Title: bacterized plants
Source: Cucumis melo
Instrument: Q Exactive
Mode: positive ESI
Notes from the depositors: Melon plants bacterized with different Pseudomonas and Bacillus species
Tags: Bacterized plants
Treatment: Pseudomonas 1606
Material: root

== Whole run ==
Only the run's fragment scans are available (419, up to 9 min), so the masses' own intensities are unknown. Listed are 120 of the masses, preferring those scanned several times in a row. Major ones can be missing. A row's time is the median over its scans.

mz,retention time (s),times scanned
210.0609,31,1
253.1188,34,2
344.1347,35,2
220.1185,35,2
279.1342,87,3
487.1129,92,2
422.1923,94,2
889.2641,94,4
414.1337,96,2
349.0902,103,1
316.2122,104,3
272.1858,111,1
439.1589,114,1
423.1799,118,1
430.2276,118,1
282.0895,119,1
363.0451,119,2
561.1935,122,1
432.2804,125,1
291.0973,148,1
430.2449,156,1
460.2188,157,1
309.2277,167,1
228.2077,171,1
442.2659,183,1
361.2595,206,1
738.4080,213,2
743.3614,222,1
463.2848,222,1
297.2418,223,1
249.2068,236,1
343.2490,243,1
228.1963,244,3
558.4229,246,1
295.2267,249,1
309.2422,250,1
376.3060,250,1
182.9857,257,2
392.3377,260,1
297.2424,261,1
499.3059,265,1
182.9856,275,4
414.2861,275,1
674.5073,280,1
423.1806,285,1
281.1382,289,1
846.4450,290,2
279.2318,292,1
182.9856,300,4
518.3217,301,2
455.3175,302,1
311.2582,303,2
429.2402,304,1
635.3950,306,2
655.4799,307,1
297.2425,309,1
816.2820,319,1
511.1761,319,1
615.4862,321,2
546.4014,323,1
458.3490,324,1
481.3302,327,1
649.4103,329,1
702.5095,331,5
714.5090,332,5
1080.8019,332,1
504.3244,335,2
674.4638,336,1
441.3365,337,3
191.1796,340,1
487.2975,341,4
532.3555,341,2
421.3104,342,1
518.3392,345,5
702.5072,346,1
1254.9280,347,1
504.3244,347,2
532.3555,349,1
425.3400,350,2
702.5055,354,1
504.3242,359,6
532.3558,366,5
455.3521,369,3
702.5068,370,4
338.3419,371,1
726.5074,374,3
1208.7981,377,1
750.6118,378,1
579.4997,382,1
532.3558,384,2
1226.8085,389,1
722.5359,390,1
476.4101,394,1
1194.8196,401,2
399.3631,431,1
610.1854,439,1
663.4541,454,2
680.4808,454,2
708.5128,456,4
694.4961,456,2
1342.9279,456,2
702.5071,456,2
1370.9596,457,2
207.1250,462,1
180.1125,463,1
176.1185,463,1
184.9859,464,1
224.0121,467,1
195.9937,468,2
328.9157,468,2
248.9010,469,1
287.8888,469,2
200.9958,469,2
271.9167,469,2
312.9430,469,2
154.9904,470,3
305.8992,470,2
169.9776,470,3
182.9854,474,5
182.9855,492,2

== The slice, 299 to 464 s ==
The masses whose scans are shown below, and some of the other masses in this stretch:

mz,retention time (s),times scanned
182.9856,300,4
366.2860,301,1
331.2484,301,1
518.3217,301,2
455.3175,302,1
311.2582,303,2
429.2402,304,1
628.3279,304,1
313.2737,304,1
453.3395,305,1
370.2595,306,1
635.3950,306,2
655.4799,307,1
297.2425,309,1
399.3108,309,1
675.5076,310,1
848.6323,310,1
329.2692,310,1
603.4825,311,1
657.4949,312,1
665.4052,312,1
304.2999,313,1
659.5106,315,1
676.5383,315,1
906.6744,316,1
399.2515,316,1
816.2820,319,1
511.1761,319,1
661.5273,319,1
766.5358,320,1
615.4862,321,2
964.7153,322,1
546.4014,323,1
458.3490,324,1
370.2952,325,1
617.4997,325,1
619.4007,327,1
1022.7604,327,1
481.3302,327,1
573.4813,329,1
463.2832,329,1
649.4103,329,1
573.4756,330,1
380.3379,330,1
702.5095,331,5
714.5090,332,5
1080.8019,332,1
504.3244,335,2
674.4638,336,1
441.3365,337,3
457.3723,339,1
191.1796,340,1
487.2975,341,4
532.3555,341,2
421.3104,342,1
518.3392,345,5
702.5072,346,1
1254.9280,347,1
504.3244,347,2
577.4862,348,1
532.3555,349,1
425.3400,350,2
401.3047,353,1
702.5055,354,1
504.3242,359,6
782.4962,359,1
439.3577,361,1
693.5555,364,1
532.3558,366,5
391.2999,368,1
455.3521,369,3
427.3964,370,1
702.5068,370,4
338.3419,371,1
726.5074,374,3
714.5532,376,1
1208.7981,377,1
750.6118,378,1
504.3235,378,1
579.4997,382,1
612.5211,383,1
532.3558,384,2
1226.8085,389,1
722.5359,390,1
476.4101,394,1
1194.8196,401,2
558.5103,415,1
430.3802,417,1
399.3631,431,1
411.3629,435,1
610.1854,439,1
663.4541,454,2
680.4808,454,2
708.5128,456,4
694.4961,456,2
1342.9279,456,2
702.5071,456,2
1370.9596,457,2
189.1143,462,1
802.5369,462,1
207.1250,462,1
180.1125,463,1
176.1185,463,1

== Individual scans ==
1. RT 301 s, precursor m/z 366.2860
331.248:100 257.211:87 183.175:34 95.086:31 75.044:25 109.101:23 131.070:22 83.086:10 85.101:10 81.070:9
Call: Fragments: 331.248 C18H35O5+, 257.211 C15H29O3+, 183.175 C12H23O+. Likely formula C18H36O6 ([M+NH4]+, ion C18H40NO6+). Likely class: Glycerolipids.
Ranked candidates for C18H36O6 [M+NH4]+: [3-(2,3-dihydroxypropoxy)-2-hydroxypropyl] dodecanoate, CCCCCCCCCCCC(=O)OCC(O)COCC(O)CO, p=0.46 | [2-(2,3-dihydroxypropoxy)-3-hydroxypropyl] dodecanoate, CCCCCCCCCCCC(=O)OCC(CO)OCC(O)CO, p=0.04 | not listed, p=0.50

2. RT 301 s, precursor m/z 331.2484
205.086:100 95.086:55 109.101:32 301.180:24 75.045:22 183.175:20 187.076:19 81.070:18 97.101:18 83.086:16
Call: Elutes with scan 1, and the two masses fit one molecule, C18H36O6, as [M+NH4]+ there and [M+H-H2O]+ here. That would make the ion C18H35O5+.
Ranked candidates for C18H36O6 [M+H-H2O]+: [3-(2,3-dihydroxypropoxy)-2-hydroxypropyl] dodecanoate, CCCCCCCCCCCC(=O)OCC(O)COCC(O)CO, p=0.14 | not listed, p=0.86

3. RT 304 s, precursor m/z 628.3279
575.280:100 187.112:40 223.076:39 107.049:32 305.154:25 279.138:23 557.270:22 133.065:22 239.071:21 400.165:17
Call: Assigned product ions: 575.280 C38H39O5+, 305.154 C21H21O2+, 279.138 C19H19O2+, 223.076 C15H11O2+, 187.112 C13H15O+, 107.049 C7H7O+. Likely formula C38H42O7 ([M+NH4]+, ion C38H46NO7+).
Ranked candidates for C38H42O7 [M+NH4]+: Oc1ccc(C=CC(C(O)CCCc2ccc(O)cc2)C2C(O)CC(CCc3ccc(O)cc3)OC2c2ccc(O)cc2)cc1, p=0.11 | not listed, p=0.89

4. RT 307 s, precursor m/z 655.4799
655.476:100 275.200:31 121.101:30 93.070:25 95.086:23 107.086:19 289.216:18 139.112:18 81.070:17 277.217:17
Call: By mass alone: 107.086 C8H11+, 95.086 C7H11+, 93.070 C7H9+, 81.070 C6H9+. Ranked ion formulas (unconfirmed): C37H67O9+, score 0.50. If right, neutral C37H66O9, [M+H]+. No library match.

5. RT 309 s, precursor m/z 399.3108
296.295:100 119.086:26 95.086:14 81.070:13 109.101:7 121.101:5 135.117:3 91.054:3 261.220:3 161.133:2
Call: Assigned product ions: 119.086 C9H11+, 109.101 C8H13+, 95.086 C7H11+, 81.070 C6H9+. Ion formula probably C21H44NaO5+.

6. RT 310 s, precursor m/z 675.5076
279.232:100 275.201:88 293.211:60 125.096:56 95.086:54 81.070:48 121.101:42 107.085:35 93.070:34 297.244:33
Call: By mass alone: 107.085 C8H11+, 95.086 C7H11+, 93.070 C7H9+, 81.070 C6H9+. Ranked ion formulas (unconfirmed): C36H72N2O7P+, score 0.16; C37H71O10+, score 0.12. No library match.

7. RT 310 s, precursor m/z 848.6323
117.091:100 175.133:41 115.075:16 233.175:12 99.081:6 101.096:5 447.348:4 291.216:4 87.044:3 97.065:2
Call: Fragments: 233.175 C12H25O4+, 175.133 C9H19O3+, 117.091 C6H13O2+, 115.075 C6H11O2+, 101.096 C6H13O+, 99.081 C6H11O+. Likely CC(O)COC(C)COC(C)COC(C)COC(C)COC(C)COC(C)COC(C)COC(C)COC(C)COC(C)COC(C)COC(C)COC(C)CO (C42H86O15, [M+NH4]+). Likely class: Organooxygen compounds.
Ranked candidates for C42H86O15 [M+NH4]+: CC(O)COC(C)COC(C)COC(C)COC(C)COC(C)COC(C)COC(C)COC(C)COC(C)COC(C)COC(C)COC(C)COC(C)CO, p=0.78 | not listed, p=0.22

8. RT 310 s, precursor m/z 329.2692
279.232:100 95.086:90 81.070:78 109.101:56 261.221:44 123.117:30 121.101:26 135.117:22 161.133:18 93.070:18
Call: Assigned product ions: 279.232 C18H31O2+, 109.101 C8H13+, 95.086 C7H11+, 81.070 C6H9+. A weak lead: FA 18:1;O2 methyl ester, C19H36O4, [M+H]+.

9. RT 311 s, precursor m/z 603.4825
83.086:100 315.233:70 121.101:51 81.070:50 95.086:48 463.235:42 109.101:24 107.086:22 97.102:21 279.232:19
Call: Likely formula C34H66O8 ([M+H]+, ion C34H67O8+). Likely class: Fatty Acyls. This scan alone may not settle the call.

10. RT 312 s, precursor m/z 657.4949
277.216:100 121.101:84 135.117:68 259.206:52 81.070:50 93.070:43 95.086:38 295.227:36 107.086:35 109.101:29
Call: By mass alone: 135.117 C10H15+, 107.086 C8H11+, 95.086 C7H11+, 93.070 C7H9+, 81.070 C6H9+. Ranked ion formulas (unconfirmed): C37H69O9+, score 0.48. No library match.

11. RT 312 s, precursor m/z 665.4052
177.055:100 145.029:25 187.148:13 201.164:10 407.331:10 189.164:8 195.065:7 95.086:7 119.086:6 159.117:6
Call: Peaks explained: 201.164 C15H21+, 187.148 C14H19+, 177.055 C10H9O3+, 145.029 C9H5O2+. Likely formula C40H56O8 ([M+H]+, ion C40H57O8+). Likely class: Prenol lipids.
Ranked candidates for C40H56O8 [M+H]+: 3-O-trans-Feruloyleuscaphic acid, COc1cc(C=CC(=O)OC2C(O)CC3(C)C(CCC4(C)C3CC=C3C5C(C(=O)O)(CCC(C)C5(C)O)CCC34C)C2(C)C)ccc1O, p=0.14 | COc1cc(C=CC(=O)OCC2(C)C(O)C(O)CC3(C)C2CCC2(C)C3CC=C3C4CC(C)(C)CCC4(C(=O)O)CCC32C)ccc1O (in silico), p=0.03 | not listed, p=0.83

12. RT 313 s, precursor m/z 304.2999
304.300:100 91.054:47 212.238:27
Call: Fragment formulas: 212.238 C14H30N+, 91.054 C7H7+. Benzododecinium, CCCCCCCCCCCC[N+](C)(C)Cc1ccccc1 or a close isomer (C21H38N, [M]+). Likely class: Benzene and substituted derivatives.

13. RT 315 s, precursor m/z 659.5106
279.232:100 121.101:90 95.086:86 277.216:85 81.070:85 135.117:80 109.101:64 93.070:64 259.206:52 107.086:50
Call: By mass alone: 135.117 C10H15+, 109.101 C8H13+, 95.086 C7H11+, 93.070 C7H9+, 81.070 C6H9+. Ranked ion formulas (unconfirmed): C37H71O9+, score 0.50. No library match.

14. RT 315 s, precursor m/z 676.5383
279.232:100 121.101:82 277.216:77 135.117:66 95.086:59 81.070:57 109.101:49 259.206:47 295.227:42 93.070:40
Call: By mass alone: 135.117 C10H15+, 109.101 C8H13+, 95.086 C7H11+, 93.070 C7H9+, 81.070 C6H9+. Ranked ion formulas (unconfirmed): C37H74NO9+, score 0.41. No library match.

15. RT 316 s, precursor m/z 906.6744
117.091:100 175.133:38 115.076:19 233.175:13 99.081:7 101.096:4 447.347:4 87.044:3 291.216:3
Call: Peaks explained: 233.175 C12H25O4+, 175.133 C9H19O3+, 117.091 C6H13O2+, 115.076 C6H11O2+, 101.096 C6H13O+, 99.081 C6H11O+. Likely CC(O)COC(C)COC(C)COC(C)COC(C)COC(C)COC(C)COC(C)COC(C)COC(C)COC(C)COC(C)COC(C)COC(C)COC(C)CO (C45H92O16, [M+NH4]+). Likely class: Organooxygen compounds.
Ranked candidates for C45H92O16 [M+NH4]+: CC(O)COC(C)COC(C)COC(C)COC(C)COC(C)COC(C)COC(C)COC(C)COC(C)COC(C)COC(C)COC(C)COC(C)COC(C)CO, p=0.77 | not listed, p=0.23

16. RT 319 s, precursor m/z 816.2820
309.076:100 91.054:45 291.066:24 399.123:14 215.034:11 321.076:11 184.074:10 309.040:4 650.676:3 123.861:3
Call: Assigned product ions: 399.123 C25H19O5+, 321.076 C19H13O5+, 309.076 C18H13O5+, 291.066 C18H11O4+, 215.034 C12H7O4+, 91.054 C7H7+. Ion formula probably C50H42NO10+.
Ranked candidates for C50H38O10 [M+NH4]+: O=C(Cc1ccccc1)Oc1c(OC(=O)Cc2ccccc2)c(-c2ccc(O)cc2)c(OC(=O)Cc2ccccc2)c(OC(=O)Cc2ccccc2)c1-c1ccc(O)cc1, p=0.45 | not listed, p=0.55

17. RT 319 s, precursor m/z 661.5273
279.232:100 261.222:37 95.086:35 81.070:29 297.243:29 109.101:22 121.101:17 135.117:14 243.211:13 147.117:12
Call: By mass alone: 147.117 C11H15+, 135.117 C10H15+, 109.101 C8H13+, 95.086 C7H11+, 81.070 C6H9+. Ranked ion formulas (unconfirmed): C37H73O9+, score 0.50; C36H74N2O6P+, score 0.08. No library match.

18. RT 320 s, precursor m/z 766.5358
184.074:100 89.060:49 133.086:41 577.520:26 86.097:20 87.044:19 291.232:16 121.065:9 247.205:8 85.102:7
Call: Fragments: 577.520 C37H69O4+, 291.232 C19H31O2+, 184.074 C5H15NO4P+, 121.065 C8H9O+, 87.044 C4H7O2+, 86.097 C5H12N+. Precursor ion composition C43H77NO8P+; no structure assigned.

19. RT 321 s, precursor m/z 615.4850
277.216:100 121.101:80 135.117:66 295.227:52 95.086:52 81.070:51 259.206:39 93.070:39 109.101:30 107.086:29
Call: Ranked ion formulas (unconfirmed): C35H67O8+, score 0.55. If right, neutral C35H66O8, [M+H]+. If C35H67O8+: fragments: 295.227 C18H31O3+, 277.216 C18H29O2+, 259.206 C18H27O+, 135.117 C10H15+, 95.086 C7H11+, 81.070 C6H9+. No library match.

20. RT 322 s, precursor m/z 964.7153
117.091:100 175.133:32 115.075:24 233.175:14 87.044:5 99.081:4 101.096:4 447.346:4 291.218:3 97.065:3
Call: Assigned ions: 233.175 C12H25O4+, 175.133 C9H19O3+, 117.091 C6H13O2+, 115.075 C6H11O2+, 99.081 C6H11O+, 87.044 C4H7O2+. Likely CC(O)COC(C)COC(C)COC(C)COC(C)COC(C)COC(C)COC(C)COC(C)COC(C)COC(C)COC(C)COC(C)COC(C)COC(C)COC(C)CO (C48H98O17, [M+NH4]+).
Ranked candidates for C48H98O17 [M+NH4]+: CC(O)COC(C)COC(C)COC(C)COC(C)COC(C)COC(C)COC(C)COC(C)COC(C)COC(C)COC(C)COC(C)COC(C)COC(C)COC(C)CO, p=0.75 | not listed, p=0.25

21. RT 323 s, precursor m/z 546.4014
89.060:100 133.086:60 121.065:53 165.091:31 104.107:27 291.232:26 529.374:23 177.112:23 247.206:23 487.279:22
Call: Composition C29H56NO8+; not identified further.

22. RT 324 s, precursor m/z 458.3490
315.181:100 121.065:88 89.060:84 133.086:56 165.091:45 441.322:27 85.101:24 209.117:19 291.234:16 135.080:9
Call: Mass differences fit NH3 to 441.322. Peaks explained: 441.322 C25H45O6+, 315.181 C16H27O6+, 165.091 C10H13O2+, 121.065 C8H9O+. Likely formula C25H44O6 ([M+NH4]+, ion C25H48NO6+). Likely class: Benzene and substituted derivatives.
Ranked candidates for C25H44O6 [M+NH4]+: CCCCCCC(C)(C)c1ccc(OCCOCCOCCOCCOCCO)cc1, p=0.28 | CCCCCCCCCc1ccc(OCCOCCOCCOCCOCCO)cc1, p=0.14 | not listed, p=0.58

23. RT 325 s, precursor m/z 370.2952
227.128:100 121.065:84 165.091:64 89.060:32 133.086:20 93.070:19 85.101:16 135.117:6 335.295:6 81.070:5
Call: Fragments: 227.128 C12H19O4+, 121.065 C8H9O+. Likely formula C21H36O4 ([M+NH4]+, ion C21H40NO4+).
Ranked candidates for C21H36O4 [M+NH4]+: CCCCCCC(C)(C)c1ccc(OCCOCCOCCO)cc1, p=0.29 | not listed, p=0.71

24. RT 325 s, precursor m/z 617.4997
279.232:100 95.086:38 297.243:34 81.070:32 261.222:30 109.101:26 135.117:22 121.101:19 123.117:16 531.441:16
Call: Ion formula probably C30H69N2O10+. Another ion of the same compound would help confirm this.

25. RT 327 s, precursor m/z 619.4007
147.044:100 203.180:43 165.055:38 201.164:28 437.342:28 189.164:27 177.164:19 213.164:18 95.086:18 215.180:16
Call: Assigned product ions: 437.342 C30H45O2+, 203.180 C15H23+, 201.164 C15H21+, 189.164 C14H21+, 165.055 C9H9O3+, 147.044 C9H7O2+. [M+H]+ of C39H54O6; a weak lead is 3-O-cis-Coumaroylmaslinic acid, CC1(C)CCC2(C(=O)O)CCC3(C)C(=CCC4C5(C)CC(O)C(OC(=O)C=Cc6ccc(O)cc6)C(C)(C)C5CCC43C)C2C1 or something close to it. Likely class: Prenol lipids.
Ranked candidates for C39H54O6 [M+H]+: 3-O-cis-Coumaroylmaslinic acid, CC1(C)CCC2(C(=O)O)CCC3(C)C(=CCC4C5(C)CC(O)C(OC(=O)C=Cc6ccc(O)cc6)C(C)(C)C5CCC43C)C2C1, p=0.17 | CC1CCC2(C(=O)O)CCC3(C)C(=CCC4C5(C)CC(O)C(OC(=O)C=Cc6ccc(O)cc6)C(C)(C)C5CCC43C)C2C1C, p=0.09 | not listed, p=0.74

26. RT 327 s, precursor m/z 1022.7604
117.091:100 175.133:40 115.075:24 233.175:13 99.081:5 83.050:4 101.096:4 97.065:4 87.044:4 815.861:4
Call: Fragments: 175.133 C9H19O3+, 117.091 C6H13O2+. [M+NH4]+ of C51H104O18; best candidate, uncertain: CC(O)COC(C)COC(C)COC(C)COC(C)COC(C)COC(C)COC(C)COC(C)COC(C)COC(C)COC(C)COC(C)COC(C)COC(C)COC(C)COC(C)CO.
Ranked candidates for C51H104O18 [M+NH4]+: CC(O)COC(C)COC(C)COC(C)COC(C)COC(C)COC(C)COC(C)COC(C)COC(C)COC(C)COC(C)COC(C)COC(C)COC(C)COC(C)COC(C)CO, p=0.60 | not listed, p=0.40

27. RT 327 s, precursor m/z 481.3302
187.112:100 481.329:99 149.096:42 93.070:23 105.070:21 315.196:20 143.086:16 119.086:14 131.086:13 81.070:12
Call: Ion formula probably C29H46NaO4+. Another ion of the same compound would help confirm this.

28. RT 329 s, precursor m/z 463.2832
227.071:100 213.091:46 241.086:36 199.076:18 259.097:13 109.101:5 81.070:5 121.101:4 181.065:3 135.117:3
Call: By mass alone: 109.101 C8H13+. Ranked ion formulas (unconfirmed): C30H39O4+, score 0.15. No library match.

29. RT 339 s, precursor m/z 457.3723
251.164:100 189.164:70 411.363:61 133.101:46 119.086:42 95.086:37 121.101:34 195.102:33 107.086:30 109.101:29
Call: Assigned product ions: 411.363 C29H47O+, 251.164 C15H23O3+, 189.164 C14H21+, 133.101 C10H13+. Likely formula C30H48O3 ([M+H]+, ion C30H49O3+). Likely class: Prenol lipids.

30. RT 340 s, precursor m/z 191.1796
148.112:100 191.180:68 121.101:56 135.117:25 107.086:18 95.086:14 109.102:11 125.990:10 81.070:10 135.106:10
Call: Mass differences fit C4H8 to 135.117. Fragments: 135.117 C10H15+, 107.086 C8H11+, 95.086 C7H11+. Composition C14H23+; not identified further.

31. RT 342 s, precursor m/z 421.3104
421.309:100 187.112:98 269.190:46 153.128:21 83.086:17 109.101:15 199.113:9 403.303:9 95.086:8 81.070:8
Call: Fragments: 269.190 C19H25O+, 187.112 C13H15O+. Composition C29H41O2+; not identified further. Likely class: Prenol lipids.

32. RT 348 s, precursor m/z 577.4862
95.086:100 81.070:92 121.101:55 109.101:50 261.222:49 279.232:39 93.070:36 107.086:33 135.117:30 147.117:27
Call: Fragments: 279.232 C18H31O2+, 261.222 C18H29O+, 109.101 C8H13+, 95.086 C7H11+, 93.070 C7H9+, 81.070 C6H9+. Ion formula probably C36H65O5+.

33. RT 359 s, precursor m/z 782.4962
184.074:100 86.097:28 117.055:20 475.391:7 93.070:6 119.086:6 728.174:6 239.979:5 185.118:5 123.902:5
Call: Fragments: 184.074 C5H15NO4P+, 117.055 C5H9O3+, 93.070 C7H9+, 86.097 C5H12N+. Ion formula probably C42H73NO10P+. Likely class: Glycerophospholipids.

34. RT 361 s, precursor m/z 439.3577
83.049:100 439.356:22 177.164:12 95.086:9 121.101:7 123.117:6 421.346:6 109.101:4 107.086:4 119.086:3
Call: Peaks explained: 177.164 C13H21+, 95.086 C7H11+, 83.049 C5H7O+. Composition C30H47O2+; not identified further.
Ranked candidates for C30H46O2 [M+H]+: Olean-12-ene-3,11-dione, CC1(C)CCC2(C)CCC3(C)C(=CC(=O)C4C5(C)CCC(=O)C(C)(C)C5CCC43C)C2C1, p=0.08 | CC1(CO)CCC2(C)CCC3(C)C(=CC(=O)C4C5(C)CC=CC(C)(C)C5CCC43C)C2C1, p=0.06 | CC(C)=CC(=O)CC(C)C1CCC2(C)C3CCC4C(C)(C)C(=O)CCC45CC35CCC12C, p=0.04 | not listed, p=0.82

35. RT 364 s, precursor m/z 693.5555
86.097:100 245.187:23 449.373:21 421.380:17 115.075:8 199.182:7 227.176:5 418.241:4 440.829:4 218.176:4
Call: Peaks explained: 245.187 C12H25N2O3+, 86.097 C5H12N+. Likely formula C39H72N4O6 ([M+H]+, ion C39H73N4O6+). Likely class: Peptidomimetics.

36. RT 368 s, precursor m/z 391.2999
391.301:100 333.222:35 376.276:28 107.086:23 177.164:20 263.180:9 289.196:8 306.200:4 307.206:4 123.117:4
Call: Fragments: 333.222 C24H29O+, 307.206 C22H27O+, 289.196 C22H25+, 263.180 C20H23+, 177.164 C13H21+, 107.086 C8H11+. Formula only (level 4): ion C28H39O+; adduct uncertain.

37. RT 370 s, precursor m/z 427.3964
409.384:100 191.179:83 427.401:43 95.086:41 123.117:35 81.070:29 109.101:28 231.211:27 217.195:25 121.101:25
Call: Fragments: 409.384 C30H49+, 191.179 C14H23+. Likely formula C30H50O ([M+H]+, ion C30H51O+).

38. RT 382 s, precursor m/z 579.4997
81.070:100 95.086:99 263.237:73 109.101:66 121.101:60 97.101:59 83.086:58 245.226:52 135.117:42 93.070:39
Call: Composition C36H67O5+; not identified further. Another ion of the same compound would help confirm this.

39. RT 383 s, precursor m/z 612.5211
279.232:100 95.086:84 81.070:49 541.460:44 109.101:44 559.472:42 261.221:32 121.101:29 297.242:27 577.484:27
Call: Mass differences fit H2O + NH3 to 577.484. Fragment formulas: 541.460 C36H61O3+, 279.232 C18H31O2+, 95.086 C7H11+, 81.070 C6H9+. Likely formula C36H66O6 ([M+NH4]+, ion C36H70NO6+).

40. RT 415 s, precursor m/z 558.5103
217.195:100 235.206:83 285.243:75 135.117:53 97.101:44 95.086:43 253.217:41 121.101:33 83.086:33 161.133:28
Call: Peaks explained: 285.243 C17H33O3+, 235.206 C16H27O+, 217.195 C16H25+. Likely formula C33H64O5 ([M+NH4]+, ion C33H68NO5+).

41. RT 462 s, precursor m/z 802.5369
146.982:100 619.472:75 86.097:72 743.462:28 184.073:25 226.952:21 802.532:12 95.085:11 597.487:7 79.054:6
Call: Mass differences fit C3H9N to 743.462. Fragments: 743.462 C41H69NaO8P+, 146.982 C2H5NaO4P+, 95.085 C7H11+, 86.097 C5H12N+, 79.054 C6H7+. Likely formula C44H78NO8P ([M+Na]+, ion C44H78NNaO8P+).

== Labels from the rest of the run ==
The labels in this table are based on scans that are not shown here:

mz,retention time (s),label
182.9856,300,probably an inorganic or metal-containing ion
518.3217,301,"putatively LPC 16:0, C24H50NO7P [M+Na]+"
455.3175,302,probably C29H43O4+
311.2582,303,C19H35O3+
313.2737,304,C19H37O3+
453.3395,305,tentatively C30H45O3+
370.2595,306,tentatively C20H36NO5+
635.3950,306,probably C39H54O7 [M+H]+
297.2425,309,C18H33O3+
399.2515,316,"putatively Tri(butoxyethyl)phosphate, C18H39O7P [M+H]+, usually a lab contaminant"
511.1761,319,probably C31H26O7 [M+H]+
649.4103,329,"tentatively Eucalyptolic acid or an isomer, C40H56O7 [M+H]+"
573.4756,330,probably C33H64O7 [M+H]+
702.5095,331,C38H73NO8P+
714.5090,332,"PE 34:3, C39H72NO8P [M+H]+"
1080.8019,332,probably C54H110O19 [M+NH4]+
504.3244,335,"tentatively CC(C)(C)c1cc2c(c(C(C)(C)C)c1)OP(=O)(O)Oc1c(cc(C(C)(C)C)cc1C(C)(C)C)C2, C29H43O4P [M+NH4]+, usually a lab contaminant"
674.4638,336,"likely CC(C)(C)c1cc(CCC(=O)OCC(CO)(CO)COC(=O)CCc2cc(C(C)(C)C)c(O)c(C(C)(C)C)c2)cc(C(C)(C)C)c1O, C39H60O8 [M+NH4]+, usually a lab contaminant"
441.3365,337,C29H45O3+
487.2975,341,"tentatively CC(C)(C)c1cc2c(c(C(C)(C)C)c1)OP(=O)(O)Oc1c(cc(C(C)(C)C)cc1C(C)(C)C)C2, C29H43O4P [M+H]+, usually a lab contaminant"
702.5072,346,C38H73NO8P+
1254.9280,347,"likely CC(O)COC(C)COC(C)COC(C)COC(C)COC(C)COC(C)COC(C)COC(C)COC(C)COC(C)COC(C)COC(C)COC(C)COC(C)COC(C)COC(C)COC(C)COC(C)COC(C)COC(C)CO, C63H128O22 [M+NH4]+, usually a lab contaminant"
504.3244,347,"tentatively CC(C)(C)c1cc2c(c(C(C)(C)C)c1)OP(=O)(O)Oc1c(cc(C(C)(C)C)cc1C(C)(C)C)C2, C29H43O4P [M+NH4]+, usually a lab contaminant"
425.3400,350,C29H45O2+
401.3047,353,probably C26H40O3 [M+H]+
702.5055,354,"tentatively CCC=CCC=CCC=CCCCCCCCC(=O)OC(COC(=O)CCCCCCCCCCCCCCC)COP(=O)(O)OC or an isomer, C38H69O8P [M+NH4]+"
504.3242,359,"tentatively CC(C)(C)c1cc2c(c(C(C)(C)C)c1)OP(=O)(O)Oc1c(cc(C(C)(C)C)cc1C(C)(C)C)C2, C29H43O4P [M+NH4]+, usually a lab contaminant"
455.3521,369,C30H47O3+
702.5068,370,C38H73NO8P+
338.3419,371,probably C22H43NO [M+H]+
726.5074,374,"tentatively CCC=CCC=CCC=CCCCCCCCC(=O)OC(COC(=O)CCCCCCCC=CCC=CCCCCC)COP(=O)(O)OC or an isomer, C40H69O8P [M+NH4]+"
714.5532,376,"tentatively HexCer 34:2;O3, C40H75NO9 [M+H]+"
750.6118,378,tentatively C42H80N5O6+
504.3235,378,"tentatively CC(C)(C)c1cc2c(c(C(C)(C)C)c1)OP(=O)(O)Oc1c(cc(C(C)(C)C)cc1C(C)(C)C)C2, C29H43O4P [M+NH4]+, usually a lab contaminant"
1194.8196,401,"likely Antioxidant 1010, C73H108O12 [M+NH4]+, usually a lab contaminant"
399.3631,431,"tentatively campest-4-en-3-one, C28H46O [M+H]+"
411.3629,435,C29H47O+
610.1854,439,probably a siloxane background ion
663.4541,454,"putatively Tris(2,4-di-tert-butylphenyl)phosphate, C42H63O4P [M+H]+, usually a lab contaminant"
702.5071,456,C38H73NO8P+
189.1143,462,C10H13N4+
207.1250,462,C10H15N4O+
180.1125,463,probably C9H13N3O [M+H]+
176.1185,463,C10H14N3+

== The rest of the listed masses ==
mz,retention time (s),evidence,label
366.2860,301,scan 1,probably C18H36O6 [M+NH4]+
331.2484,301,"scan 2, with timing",probably [M+H-H2O]+ of the molecule that gives 366.2860 (C18H36O6)
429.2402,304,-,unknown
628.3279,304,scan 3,probably C38H42O7 [M+NH4]+
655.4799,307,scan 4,unknown
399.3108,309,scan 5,tentatively C21H44NaO5+
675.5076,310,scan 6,unknown
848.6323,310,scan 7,"likely CC(O)COC(C)COC(C)COC(C)COC(C)COC(C)COC(C)COC(C)COC(C)COC(C)COC(C)COC(C)COC(C)COC(C)CO, C42H86O15 [M+NH4]+, usually a lab contaminant"
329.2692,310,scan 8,"tentatively FA 18:1;O2 methyl ester, C19H36O4 [M+H]+"
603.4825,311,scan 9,probably C34H66O8 [M+H]+
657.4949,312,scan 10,unknown
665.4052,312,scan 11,probably C40H56O8 [M+H]+
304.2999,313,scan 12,"Benzododecinium or an isomer, C21H38N [M]+, usually a lab contaminant"
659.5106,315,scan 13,unknown
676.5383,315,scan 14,unknown
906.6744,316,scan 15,"likely CC(O)COC(C)COC(C)COC(C)COC(C)COC(C)COC(C)COC(C)COC(C)COC(C)COC(C)COC(C)COC(C)COC(C)COC(C)CO, C45H92O16 [M+NH4]+, usually a lab contaminant"
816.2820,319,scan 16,tentatively C50H42NO10+
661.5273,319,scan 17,unknown
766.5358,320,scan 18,C43H77NO8P+
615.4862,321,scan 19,unknown
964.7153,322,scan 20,"likely CC(O)COC(C)COC(C)COC(C)COC(C)COC(C)COC(C)COC(C)COC(C)COC(C)COC(C)COC(C)COC(C)COC(C)COC(C)COC(C)CO, C48H98O17 [M+NH4]+, usually a lab contaminant"
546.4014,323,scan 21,C29H56NO8+
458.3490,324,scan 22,probably C25H44O6 [M+NH4]+
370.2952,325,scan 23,probably C21H36O4 [M+NH4]+
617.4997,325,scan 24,tentatively C30H69N2O10+
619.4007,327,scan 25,"tentatively 3-O-cis-Coumaroylmaslinic acid or an isomer, C39H54O6 [M+H]+"
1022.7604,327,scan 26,"tentatively CC(O)COC(C)COC(C)COC(C)COC(C)COC(C)COC(C)COC(C)COC(C)COC(C)COC(C)COC(C)COC(C)COC(C)COC(C)COC(C)COC(C)CO, C51H104O18 [M+NH4]+, usually a lab contaminant"
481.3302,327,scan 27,tentatively C29H46NaO4+
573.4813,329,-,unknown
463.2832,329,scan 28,unknown
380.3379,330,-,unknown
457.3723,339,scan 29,probably C30H48O3 [M+H]+
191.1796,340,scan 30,C14H23+
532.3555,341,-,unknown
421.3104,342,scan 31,C29H41O2+
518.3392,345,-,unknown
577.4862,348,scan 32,tentatively C36H65O5+
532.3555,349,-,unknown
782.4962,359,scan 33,tentatively C42H73NO10P+
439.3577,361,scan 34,C30H47O2+
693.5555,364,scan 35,probably C39H72N4O6 [M+H]+
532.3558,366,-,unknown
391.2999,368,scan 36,C28H39O+
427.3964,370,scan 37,probably C30H50O [M+H]+
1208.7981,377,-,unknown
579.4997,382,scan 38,probably C36H67O5+
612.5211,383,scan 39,probably C36H66O6 [M+NH4]+
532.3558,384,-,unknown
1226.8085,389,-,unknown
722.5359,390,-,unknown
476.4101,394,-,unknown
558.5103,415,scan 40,probably C33H64O5 [M+NH4]+
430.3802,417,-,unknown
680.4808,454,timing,"probably [M+NH4]+ of the molecule that gives 663.4541 (putatively Tris(2,4-di-tert-butylphenyl)phosphate), usually a lab contaminant"
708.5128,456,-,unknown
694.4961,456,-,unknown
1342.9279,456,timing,"probably [2M+NH4]+ of the molecule that gives 663.4541 (putatively Tris(2,4-di-tert-butylphenyl)phosphate), usually a lab contaminant"
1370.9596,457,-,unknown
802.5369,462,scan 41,probably C44H78NO8P [M+Na]+

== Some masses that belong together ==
- At 301 s, 2 masses probably come from one molecule, C18H36O6: 366.2860 [M+NH4]+ and 331.2484 [M+H-H2O]+.
- At 454 s, 3 masses probably come from one molecule, putatively Tris(2,4-di-tert-butylphenyl)phosphate (C42H63O4P), usually a lab contaminant: 663.4541 [M+H]+, 680.4808 [M+NH4]+ and 1342.9279 [2M+NH4]+.